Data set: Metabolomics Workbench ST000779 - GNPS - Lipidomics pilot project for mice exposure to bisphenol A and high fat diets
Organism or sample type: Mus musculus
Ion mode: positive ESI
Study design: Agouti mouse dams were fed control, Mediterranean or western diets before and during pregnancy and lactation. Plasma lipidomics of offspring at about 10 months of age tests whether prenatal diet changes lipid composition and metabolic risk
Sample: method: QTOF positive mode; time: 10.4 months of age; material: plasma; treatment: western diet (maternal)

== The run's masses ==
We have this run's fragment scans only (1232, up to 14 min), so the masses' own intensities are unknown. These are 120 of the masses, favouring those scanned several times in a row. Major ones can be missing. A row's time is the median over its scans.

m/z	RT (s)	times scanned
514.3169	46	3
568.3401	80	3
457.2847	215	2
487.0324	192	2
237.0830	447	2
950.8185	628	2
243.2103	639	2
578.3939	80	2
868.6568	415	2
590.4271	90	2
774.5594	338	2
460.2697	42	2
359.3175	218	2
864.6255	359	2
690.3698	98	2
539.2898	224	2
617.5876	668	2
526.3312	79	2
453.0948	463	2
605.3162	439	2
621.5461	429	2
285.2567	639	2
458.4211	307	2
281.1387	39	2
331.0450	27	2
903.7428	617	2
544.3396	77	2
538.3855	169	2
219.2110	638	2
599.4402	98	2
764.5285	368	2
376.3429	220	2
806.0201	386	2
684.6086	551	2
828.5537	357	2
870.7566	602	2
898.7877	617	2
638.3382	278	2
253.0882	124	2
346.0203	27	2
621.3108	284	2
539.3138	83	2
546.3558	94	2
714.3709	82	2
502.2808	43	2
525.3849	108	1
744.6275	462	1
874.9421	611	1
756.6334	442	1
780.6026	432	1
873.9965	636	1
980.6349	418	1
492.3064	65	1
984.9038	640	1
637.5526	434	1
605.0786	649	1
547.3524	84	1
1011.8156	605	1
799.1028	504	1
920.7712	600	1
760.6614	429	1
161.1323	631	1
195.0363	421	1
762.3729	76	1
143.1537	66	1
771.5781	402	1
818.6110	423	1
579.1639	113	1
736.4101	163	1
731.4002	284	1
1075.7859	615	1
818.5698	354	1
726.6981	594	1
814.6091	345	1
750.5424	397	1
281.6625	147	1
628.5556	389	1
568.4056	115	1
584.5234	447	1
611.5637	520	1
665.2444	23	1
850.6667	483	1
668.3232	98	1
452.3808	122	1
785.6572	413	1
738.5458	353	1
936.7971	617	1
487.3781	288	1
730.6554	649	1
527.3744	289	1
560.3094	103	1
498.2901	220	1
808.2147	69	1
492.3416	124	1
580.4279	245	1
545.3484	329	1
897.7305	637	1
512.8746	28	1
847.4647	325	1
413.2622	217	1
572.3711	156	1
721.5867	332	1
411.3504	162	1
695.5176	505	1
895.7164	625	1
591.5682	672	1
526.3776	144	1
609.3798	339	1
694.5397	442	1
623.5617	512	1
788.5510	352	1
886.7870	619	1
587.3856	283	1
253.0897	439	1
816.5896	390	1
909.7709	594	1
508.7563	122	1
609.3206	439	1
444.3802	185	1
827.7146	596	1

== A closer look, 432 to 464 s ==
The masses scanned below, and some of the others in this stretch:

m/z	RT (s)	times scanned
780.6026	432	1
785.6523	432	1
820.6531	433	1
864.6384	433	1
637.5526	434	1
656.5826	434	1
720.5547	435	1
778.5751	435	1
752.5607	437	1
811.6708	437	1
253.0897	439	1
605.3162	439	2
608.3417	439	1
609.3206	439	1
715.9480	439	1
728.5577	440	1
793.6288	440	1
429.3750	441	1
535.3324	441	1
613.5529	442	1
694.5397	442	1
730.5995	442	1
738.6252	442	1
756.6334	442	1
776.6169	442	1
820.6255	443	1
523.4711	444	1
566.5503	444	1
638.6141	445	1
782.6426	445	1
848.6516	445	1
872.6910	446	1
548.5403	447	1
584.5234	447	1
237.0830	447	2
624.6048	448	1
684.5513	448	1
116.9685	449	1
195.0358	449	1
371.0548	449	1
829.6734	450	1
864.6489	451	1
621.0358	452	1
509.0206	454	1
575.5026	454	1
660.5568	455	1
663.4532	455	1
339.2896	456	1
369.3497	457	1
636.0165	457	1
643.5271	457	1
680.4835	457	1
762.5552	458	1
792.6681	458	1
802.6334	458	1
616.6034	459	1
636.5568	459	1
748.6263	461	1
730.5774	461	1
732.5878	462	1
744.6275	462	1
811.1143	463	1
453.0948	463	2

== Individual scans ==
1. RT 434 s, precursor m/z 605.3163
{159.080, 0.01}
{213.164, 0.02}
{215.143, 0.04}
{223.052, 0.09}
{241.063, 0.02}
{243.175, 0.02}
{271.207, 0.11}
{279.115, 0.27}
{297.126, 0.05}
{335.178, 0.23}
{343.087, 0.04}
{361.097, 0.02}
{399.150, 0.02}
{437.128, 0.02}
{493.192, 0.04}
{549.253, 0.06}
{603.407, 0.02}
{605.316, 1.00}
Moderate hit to Bis (2,4-di-tert-butylphenyl) pentaerythritol diphosphite, CC(C)(C)c1ccc(OP2OCC3(CO2)COP(Oc2ccc(C(C)(C)C)cc2C(C)(C)C)OC3)c(C(C)(C)C)c1; C33H50O6P2 as [M+H]+. The formula is firmer than the structure.
Annotated peaks:
- m/z 159.080 C11H11O+
- m/z 213.164 C16H21+
- m/z 215.143 C15H19O+
- m/z 223.052 C11H12O3P+
- m/z 243.175 C17H23O+
- m/z 271.207 C19H27O+
- m/z 279.115 C15H20O3P+
- m/z 605.316 C33H51O6P2+ (precursor)

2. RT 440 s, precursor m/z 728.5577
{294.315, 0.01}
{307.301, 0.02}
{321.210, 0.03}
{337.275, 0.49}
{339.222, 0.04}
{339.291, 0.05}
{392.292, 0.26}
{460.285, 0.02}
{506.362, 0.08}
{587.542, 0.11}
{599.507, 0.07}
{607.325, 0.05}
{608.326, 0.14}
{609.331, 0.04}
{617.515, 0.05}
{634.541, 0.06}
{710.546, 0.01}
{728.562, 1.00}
Ion C41H79NO7P+, likely [M+H]+ of C41H78NO7P; structure open. Confidence 0.94.
Annotated peaks:
- m/z 337.275 C21H37O3+
- m/z 339.291 C21H39O3+
- m/z 392.292 C20H43NO4P+
- m/z 460.285 C23H43NO6P+
- m/z 506.362 C26H53NO6P+
- m/z 587.542 C39H71O3+
- m/z 599.507 C39H67O4+
- m/z 728.562 C41H79NO7P+ (precursor)

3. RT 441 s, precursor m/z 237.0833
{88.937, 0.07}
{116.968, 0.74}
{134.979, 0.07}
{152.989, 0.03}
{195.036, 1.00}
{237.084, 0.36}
Likely inorganic or metal-containing ion. Confidence 0.93.

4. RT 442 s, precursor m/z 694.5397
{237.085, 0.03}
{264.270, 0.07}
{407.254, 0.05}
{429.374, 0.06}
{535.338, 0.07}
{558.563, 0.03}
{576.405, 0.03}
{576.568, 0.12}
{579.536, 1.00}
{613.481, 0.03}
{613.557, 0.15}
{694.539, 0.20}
Ion formula probably C37H77NO8P+.

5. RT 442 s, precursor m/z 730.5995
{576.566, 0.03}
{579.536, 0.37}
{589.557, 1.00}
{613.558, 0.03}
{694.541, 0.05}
Ranked ion formulas (unconfirmed): C45H80NO6+ 0.48.

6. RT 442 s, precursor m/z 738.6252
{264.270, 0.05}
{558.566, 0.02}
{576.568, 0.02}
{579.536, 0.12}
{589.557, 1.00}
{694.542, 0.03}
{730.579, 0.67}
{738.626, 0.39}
Tentatively the lipid HexCer 38:1;O2 (C44H85NO8, [M+H-H2O]+). Another ion of the same compound would help confirm this. Confidence 0.53.
Annotated peaks:
- m/z 264.270 C18H34N+
- m/z 579.536 C37H71O4+
- m/z 589.557 C39H73O3+
- m/z 738.626 C44H84NO7+ (precursor)

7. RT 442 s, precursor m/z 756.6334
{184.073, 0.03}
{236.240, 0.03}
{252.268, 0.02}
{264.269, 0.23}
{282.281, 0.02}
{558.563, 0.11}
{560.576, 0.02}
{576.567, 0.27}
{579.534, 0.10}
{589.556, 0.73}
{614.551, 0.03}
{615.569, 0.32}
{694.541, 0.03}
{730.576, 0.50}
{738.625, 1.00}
Appears at about the same time as scan 6, and the two masses fit one molecule, C44H85NO8, as [M+H-H2O]+ there and [M+H]+ here. [M+H]+ of HexCer 38:1;O2, C44H85NO8. Confidence 0.91.
Annotated peaks:
- m/z 264.269 C18H34N+
- m/z 558.563 C38H72NO+
- m/z 576.567 C42H72+•
- m/z 579.534 C37H71O4+
- m/z 589.556 C39H73O3+
- m/z 615.569 C41H75O3+
- m/z 738.625 C44H84NO7+

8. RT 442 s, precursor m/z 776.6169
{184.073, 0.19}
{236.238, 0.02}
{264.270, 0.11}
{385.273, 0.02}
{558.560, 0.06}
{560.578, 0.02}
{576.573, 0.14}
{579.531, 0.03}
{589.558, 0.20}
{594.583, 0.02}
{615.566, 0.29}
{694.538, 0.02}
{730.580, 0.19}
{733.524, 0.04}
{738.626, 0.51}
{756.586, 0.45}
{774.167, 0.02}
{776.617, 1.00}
Ion formula probably C43H87NO8P+. Confidence 0.58.
Annotated peaks:
- m/z 184.073 C5H15NO4P+
- m/z 236.238 C16H30N+
- m/z 264.270 C18H34N+
- m/z 558.560 C38H72NO+
- m/z 576.573 C38H74NO2+
- m/z 589.558 C39H73O3+
- m/z 730.580 C41H81NO7P+
- m/z 776.617 C43H87NO8P+ (precursor)

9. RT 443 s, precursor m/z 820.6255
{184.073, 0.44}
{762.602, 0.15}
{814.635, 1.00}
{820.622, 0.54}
Ion formula probably C48H87NO7P+. Some main peaks are unassigned, so the spectrum may be mixed.

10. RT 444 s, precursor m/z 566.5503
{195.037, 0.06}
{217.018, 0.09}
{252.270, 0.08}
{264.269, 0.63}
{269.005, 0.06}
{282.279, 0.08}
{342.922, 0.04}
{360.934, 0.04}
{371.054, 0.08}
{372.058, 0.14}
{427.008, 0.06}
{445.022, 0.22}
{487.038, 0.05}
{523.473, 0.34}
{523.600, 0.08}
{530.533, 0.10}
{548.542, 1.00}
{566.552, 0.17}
Lipid: Cer 18:1;O2/18:0 (C36H71NO3, [M+H]+).
Annotated peaks:
- m/z 252.270 C17H34N+
- m/z 264.269 C18H34N+
- m/z 282.279 C18H36NO+
- m/z 530.533 C36H68NO+
- m/z 548.542 C36H70NO2+
- m/z 566.552 C36H72NO3+ (precursor)

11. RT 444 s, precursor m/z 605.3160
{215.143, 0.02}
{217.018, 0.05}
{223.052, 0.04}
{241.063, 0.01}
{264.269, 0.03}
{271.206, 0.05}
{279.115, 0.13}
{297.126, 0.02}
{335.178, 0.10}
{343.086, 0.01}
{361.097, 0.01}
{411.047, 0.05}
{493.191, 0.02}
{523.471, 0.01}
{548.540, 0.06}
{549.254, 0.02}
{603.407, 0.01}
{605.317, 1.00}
[M+H]+ of C33H50O6P2; probably Bis (2,4-di-tert-butylphenyl) pentaerythritol diphosphite, CC(C)(C)c1ccc(OP2OCC3(CO2)COP(Oc2ccc(C(C)(C)C)cc2C(C)(C)C)OC3)c(C(C)(C)C)c1 or a near isomer. Confidence 0.79. Likely class: Benzene and substituted derivatives.
Annotated peaks:
- m/z 215.143 C15H19O+
- m/z 217.018 C8H11O3P2+
- m/z 223.052 C11H12O3P+
- m/z 271.206 C19H27O+
- m/z 279.115 C15H20O3P+
- m/z 335.178 C19H28O3P+
- m/z 343.086 C15H21O5P2+
- m/z 361.097 C15H23O6P2+
- m/z 493.191 C25H35O6P2+
- m/z 549.254 C29H43O6P2+
- m/z 605.317 C33H51O6P2+ (precursor)
Structure candidates for C33H50O6P2 [M+H]+, most likely first:
- Bis (2,4-di-tert-butylphenyl) pentaerythritol diphosphite, CC(C)(C)c1ccc(OP2OCC3(CO2)COP(Oc2ccc(C(C)(C)C)cc2C(C)(C)C)OC3)c(C(C)(C)C)c1 (0.42)
- CC(C)Cc1ccc(OP2OCC3(COP(Oc4ccc(C(C)(C)C)cc4CC(C)C)OC3)CO2)c(C(C)(C)C)c1 (0.05)
- CC(C)(C)c1cccc(C(C)(C)C)c1OP1OCC2(CO1)COP(Oc1c(C(C)(C)C)cccc1C(C)(C)C)OC2 (0.05)
- CC(C)Cc1ccc(OP2COC3(CO2)COP(Oc2ccc(C(C)(C)C)cc2CC(C)C)OC3)c(C(C)(C)C)c1 (0.04)
- other (0.44)

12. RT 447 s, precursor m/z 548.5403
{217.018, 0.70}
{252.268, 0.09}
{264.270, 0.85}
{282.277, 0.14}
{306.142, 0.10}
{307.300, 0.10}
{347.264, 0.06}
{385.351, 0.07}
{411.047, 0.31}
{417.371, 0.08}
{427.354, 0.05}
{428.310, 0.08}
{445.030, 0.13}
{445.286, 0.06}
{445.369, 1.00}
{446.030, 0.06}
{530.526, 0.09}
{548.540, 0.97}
Elutes with scan 10, and together they fit one molecule, C36H71NO3, as [M+H]+ there and [M+H-H2O]+ here. The ion is then C36H70NO2+.

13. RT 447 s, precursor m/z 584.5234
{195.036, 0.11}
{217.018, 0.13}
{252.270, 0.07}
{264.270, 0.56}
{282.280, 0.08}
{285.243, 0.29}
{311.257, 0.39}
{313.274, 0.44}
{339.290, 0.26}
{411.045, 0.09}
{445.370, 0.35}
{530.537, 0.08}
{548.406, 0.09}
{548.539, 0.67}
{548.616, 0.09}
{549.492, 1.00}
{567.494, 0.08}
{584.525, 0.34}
Ion formula C35H70NO5+; adduct and structure open. A better scan would help confirm this. Confidence 0.92.
Annotated peaks:
- m/z 252.270 C17H34N+
- m/z 264.270 C18H34N+
- m/z 282.280 C18H36NO+
- m/z 285.243 C17H33O3+
- m/z 313.274 C19H37O3+
- m/z 339.290 C21H39O3+
- m/z 549.492 C35H65O4+
- m/z 584.525 C35H70NO5+ (precursor)

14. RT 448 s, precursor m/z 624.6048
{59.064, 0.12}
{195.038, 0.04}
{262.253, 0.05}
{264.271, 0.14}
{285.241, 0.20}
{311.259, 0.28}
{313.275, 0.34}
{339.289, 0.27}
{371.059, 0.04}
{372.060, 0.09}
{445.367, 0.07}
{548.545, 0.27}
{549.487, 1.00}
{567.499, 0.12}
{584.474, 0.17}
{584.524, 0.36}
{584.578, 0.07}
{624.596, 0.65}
Likely inorganic or metal-containing ion. A better scan would help confirm this. Confidence 0.78.

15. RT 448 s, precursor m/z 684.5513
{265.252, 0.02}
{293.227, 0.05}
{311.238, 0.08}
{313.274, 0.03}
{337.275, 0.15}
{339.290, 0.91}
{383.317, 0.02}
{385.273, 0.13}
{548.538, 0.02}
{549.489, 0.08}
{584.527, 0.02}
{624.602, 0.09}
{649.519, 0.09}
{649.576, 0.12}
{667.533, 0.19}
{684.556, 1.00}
Ion C43H74NO5+, likely [M+NH4]+ of C43H70O5; structure open. Confidence 0.96.
Annotated peaks:
- m/z 293.227 C22H29+
- m/z 311.238 C22H31O+
- m/z 337.275 C21H37O3+
- m/z 339.290 C21H39O3+
- m/z 385.273 C25H37O3+
- m/z 549.489 C35H65O4+
- m/z 649.519 C43H69O4+
- m/z 667.533 C43H71O5+
- m/z 684.556 C43H74NO5+ (precursor)

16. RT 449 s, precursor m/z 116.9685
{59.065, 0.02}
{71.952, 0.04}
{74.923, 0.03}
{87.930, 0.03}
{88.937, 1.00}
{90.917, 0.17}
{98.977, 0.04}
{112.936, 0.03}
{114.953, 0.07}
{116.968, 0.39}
Likely inorganic or metal-containing ion. Confidence 0.80.

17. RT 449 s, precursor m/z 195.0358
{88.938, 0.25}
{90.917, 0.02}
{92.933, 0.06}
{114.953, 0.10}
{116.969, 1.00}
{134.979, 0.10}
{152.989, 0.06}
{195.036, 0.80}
Likely inorganic or metal-containing ion. Confidence 0.80.

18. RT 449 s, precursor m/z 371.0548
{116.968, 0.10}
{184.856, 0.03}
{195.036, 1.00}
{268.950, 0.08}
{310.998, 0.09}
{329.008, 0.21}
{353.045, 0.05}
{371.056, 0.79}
Likely metal adduct ion. Confidence 0.78.

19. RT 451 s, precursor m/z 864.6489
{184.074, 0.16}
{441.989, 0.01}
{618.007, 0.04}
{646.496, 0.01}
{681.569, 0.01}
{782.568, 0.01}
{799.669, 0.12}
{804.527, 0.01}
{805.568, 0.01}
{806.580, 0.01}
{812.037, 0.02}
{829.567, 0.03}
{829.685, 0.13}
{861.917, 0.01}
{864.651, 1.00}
Fragments are those of a phosphatidylcholine. Mass fits PC 42:5, C50H90NO8P, as [M+H]+.
Annotated peaks:
- m/z 184.074 C5H15NO4P+
- m/z 646.496 C39H69NO4P+
- m/z 864.651 C50H91NO8P+ (precursor)

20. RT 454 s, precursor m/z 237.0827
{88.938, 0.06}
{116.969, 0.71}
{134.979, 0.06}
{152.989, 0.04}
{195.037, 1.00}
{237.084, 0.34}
Likely inorganic or metal-containing ion. Confidence 0.93.

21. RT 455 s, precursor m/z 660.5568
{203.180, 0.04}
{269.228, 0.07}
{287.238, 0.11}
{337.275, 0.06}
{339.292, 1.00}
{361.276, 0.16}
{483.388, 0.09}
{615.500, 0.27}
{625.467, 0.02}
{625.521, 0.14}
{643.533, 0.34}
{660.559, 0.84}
Level 3: DG 18:1_20:4 | C41H70O5 | [M+NH4]+.
Annotated peaks:
- m/z 269.228 C20H29+
- m/z 287.238 C20H31O+
- m/z 337.275 C21H37O3+
- m/z 339.292 C21H39O3+
- m/z 361.276 C23H37O3+
- m/z 615.500 C39H67O5+
- m/z 625.521 C41H69O4+
- m/z 643.533 C41H71O5+
- m/z 660.559 C41H74NO5+ (precursor)

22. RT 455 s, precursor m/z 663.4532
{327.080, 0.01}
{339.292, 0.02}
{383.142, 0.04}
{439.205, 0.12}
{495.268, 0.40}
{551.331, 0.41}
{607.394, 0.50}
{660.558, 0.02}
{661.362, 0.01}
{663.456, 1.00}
Neutral formula C42H63O4P ([M+H]+); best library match Tris(2,4-di-tert-butylphenyl)phosphate, SMILES CC(C)(C)c1ccc(OP(=O)(Oc2ccc(C(C)(C)C)cc2C(C)(C)C)Oc2ccc(C(C)(C)C)cc2C(C)(C)C)c(C(C)(C)C)c1.
Annotated peaks:
- m/z 383.142 C22H24O4P+
- m/z 439.205 C26H32O4P+
- m/z 495.268 C30H40O4P+
- m/z 551.331 C34H48O4P+
- m/z 607.394 C38H56O4P+
- m/z 663.456 C42H64O4P+ (precursor)

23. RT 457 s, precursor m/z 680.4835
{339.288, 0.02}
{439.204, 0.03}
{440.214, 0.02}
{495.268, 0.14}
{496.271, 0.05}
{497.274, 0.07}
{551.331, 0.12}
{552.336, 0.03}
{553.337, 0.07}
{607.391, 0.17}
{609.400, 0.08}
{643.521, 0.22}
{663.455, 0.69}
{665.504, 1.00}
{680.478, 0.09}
Elutes with scan 22, and together they fit one molecule, C42H63O4P, as [M+H]+ there and [M+NH4]+ here. That would make the ion C42H67NO4P+.

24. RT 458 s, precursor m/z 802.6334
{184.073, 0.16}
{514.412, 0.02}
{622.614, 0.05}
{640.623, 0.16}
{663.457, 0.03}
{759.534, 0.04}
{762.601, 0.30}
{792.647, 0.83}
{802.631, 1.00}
Ion formula probably C45H89NO8P+.

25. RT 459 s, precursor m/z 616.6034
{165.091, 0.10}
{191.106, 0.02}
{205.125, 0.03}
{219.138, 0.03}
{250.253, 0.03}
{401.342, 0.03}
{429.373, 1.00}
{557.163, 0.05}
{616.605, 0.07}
Ranked ion formulas (unconfirmed): C41H78NO2+ 0.20.

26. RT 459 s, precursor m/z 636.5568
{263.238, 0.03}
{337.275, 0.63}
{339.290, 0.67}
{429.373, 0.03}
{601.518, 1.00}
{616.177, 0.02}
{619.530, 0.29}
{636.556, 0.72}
Level 3: DG 18:1_18:2 | C39H70O5 | [M+NH4]+. Chain lengths come from the fragments; sn-positions and double-bond positions are open.
Annotated peaks:
- m/z 337.275 C21H37O3+
- m/z 339.290 C21H39O3+
- m/z 601.518 C39H69O4+
- m/z 619.530 C39H71O5+
- m/z 636.556 C39H74NO5+ (precursor)

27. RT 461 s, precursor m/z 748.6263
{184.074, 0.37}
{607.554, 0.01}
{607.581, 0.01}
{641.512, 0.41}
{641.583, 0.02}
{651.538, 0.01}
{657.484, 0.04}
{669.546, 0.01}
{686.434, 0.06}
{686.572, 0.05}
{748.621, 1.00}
ether phosphatidylcholine; PC O-34:0; C42H86NO7P; [M+H]+. Sum composition; the individual chains are not resolved.
Annotated peaks:
- m/z 184.074 C5H15NO4P+
- m/z 748.621 C42H87NO7P+ (precursor)

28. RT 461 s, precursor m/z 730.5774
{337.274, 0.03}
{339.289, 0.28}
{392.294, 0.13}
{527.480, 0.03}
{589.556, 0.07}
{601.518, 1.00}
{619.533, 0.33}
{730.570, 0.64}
Ranked ion formulas (unconfirmed): C41H81NO7P+ 0.66. The first would be C41H80NO7P as [M+H]+. Assuming C41H81NO7P+: assigned ions: 601.518 C39H69O4+, 589.556 C39H73O3+, 339.289 C21H39O3+.

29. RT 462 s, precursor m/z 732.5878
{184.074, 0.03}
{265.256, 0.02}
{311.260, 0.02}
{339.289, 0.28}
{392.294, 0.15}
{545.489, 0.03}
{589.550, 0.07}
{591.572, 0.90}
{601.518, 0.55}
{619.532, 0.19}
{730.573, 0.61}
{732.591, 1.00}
Ion C41H83NO7P+, likely [M+H]+ of C41H82NO7P; structure open. Confidence 0.71.
Annotated peaks:
- m/z 339.289 C21H39O3+
- m/z 591.572 C39H75O3+
- m/z 601.518 C39H69O4+
- m/z 732.591 C41H83NO7P+ (precursor)

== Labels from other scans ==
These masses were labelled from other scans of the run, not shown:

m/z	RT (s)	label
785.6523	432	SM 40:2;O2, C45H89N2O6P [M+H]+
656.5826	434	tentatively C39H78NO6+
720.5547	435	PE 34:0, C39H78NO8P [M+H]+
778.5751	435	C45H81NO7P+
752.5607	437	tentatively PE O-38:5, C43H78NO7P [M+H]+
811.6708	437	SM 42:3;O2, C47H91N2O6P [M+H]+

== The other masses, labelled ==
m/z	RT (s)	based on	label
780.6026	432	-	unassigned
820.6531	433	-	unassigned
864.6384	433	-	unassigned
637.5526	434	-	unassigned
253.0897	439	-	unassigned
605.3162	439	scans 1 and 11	likely Bis (2,4-di-tert-butylphenyl) pentaerythritol diphosphite or an isomer, C33H50O6P2 [M+H]+, usually a lab contaminant
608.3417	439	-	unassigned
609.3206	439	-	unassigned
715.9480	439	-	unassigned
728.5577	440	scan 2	probably C41H78NO7P [M+H]+
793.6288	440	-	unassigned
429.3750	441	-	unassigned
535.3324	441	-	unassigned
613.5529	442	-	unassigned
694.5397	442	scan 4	tentatively C37H77NO8P+
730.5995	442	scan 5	unassigned
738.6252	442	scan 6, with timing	probably [M+H-H2O]+ of the molecule that gives 756.6334 (HexCer 38:1;O2)
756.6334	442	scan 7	HexCer 38:1;O2, C44H85NO8 [M+H]+
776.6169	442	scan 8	tentatively C43H87NO8P+
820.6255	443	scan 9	tentatively C48H87NO7P+ (the spectrum may be mixed)
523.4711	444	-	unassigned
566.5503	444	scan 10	Cer 18:1;O2/18:0, C36H71NO3 [M+H]+
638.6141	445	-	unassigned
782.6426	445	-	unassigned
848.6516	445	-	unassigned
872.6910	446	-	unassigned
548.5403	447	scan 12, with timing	probably [M+H-H2O]+ of the molecule that gives 566.5503 (Cer 18:1;O2/18:0)
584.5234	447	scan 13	probably C35H70NO5+
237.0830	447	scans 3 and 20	probably an inorganic or metal-containing ion
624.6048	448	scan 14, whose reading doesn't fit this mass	unassigned
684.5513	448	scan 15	probably C43H70O5 [M+NH4]+
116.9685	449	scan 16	probably an inorganic or metal-containing ion
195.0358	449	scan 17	probably an inorganic or metal-containing ion
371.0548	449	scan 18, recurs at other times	probably a metal adduct ion (perhaps background, or a peak's tail)
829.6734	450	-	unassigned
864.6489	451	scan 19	PC 42:5, C50H90NO8P [M+H]+
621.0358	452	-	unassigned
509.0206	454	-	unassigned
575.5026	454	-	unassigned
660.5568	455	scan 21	DG 18:1_20:4, C41H70O5 [M+NH4]+
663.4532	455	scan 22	putatively Tris(2,4-di-tert-butylphenyl)phosphate, C42H63O4P [M+H]+, usually a lab contaminant
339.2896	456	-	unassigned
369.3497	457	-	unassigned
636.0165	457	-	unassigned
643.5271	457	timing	probably [M+H]+ of the molecule that gives 660.5568 (DG 18:1_20:4)
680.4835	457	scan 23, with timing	probably [M+NH4]+ of the molecule that gives 663.4532 (putatively Tris(2,4-di-tert-butylphenyl)phosphate), usually a lab contaminant
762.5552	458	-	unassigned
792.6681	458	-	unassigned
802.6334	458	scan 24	tentatively C45H89NO8P+
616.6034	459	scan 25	unassigned
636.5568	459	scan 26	DG 18:1_18:2, C39H70O5 [M+NH4]+
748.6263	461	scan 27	PC O-34:0, C42H86NO7P [M+H]+
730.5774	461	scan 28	unassigned
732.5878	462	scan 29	probably C41H82NO7P [M+H]+
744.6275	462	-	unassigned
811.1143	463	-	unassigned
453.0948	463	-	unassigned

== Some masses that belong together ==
- At 442 s, 2 masses probably come from one molecule, HexCer 38:1;O2 (C44H85NO8): 756.6334 [M+H]+ and 738.6252 [M+H-H2O]+.
- At 444 s, 2 masses probably come from one molecule, Cer 18:1;O2/18:0 (C36H71NO3): 566.5503 [M+H]+ and 548.5403 [M+H-H2O]+.
- At 455 s, 2 masses probably come from one molecule, DG 18:1_20:4 (C41H70O5): 660.5568 [M+NH4]+ and 643.5271 [M+H]+.
- At 455 s, 2 masses probably come from one molecule, putatively Tris(2,4-di-tert-butylphenyl)phosphate (C42H63O4P), usually a lab contaminant: 663.4532 [M+H]+ and 680.4835 [M+NH4]+.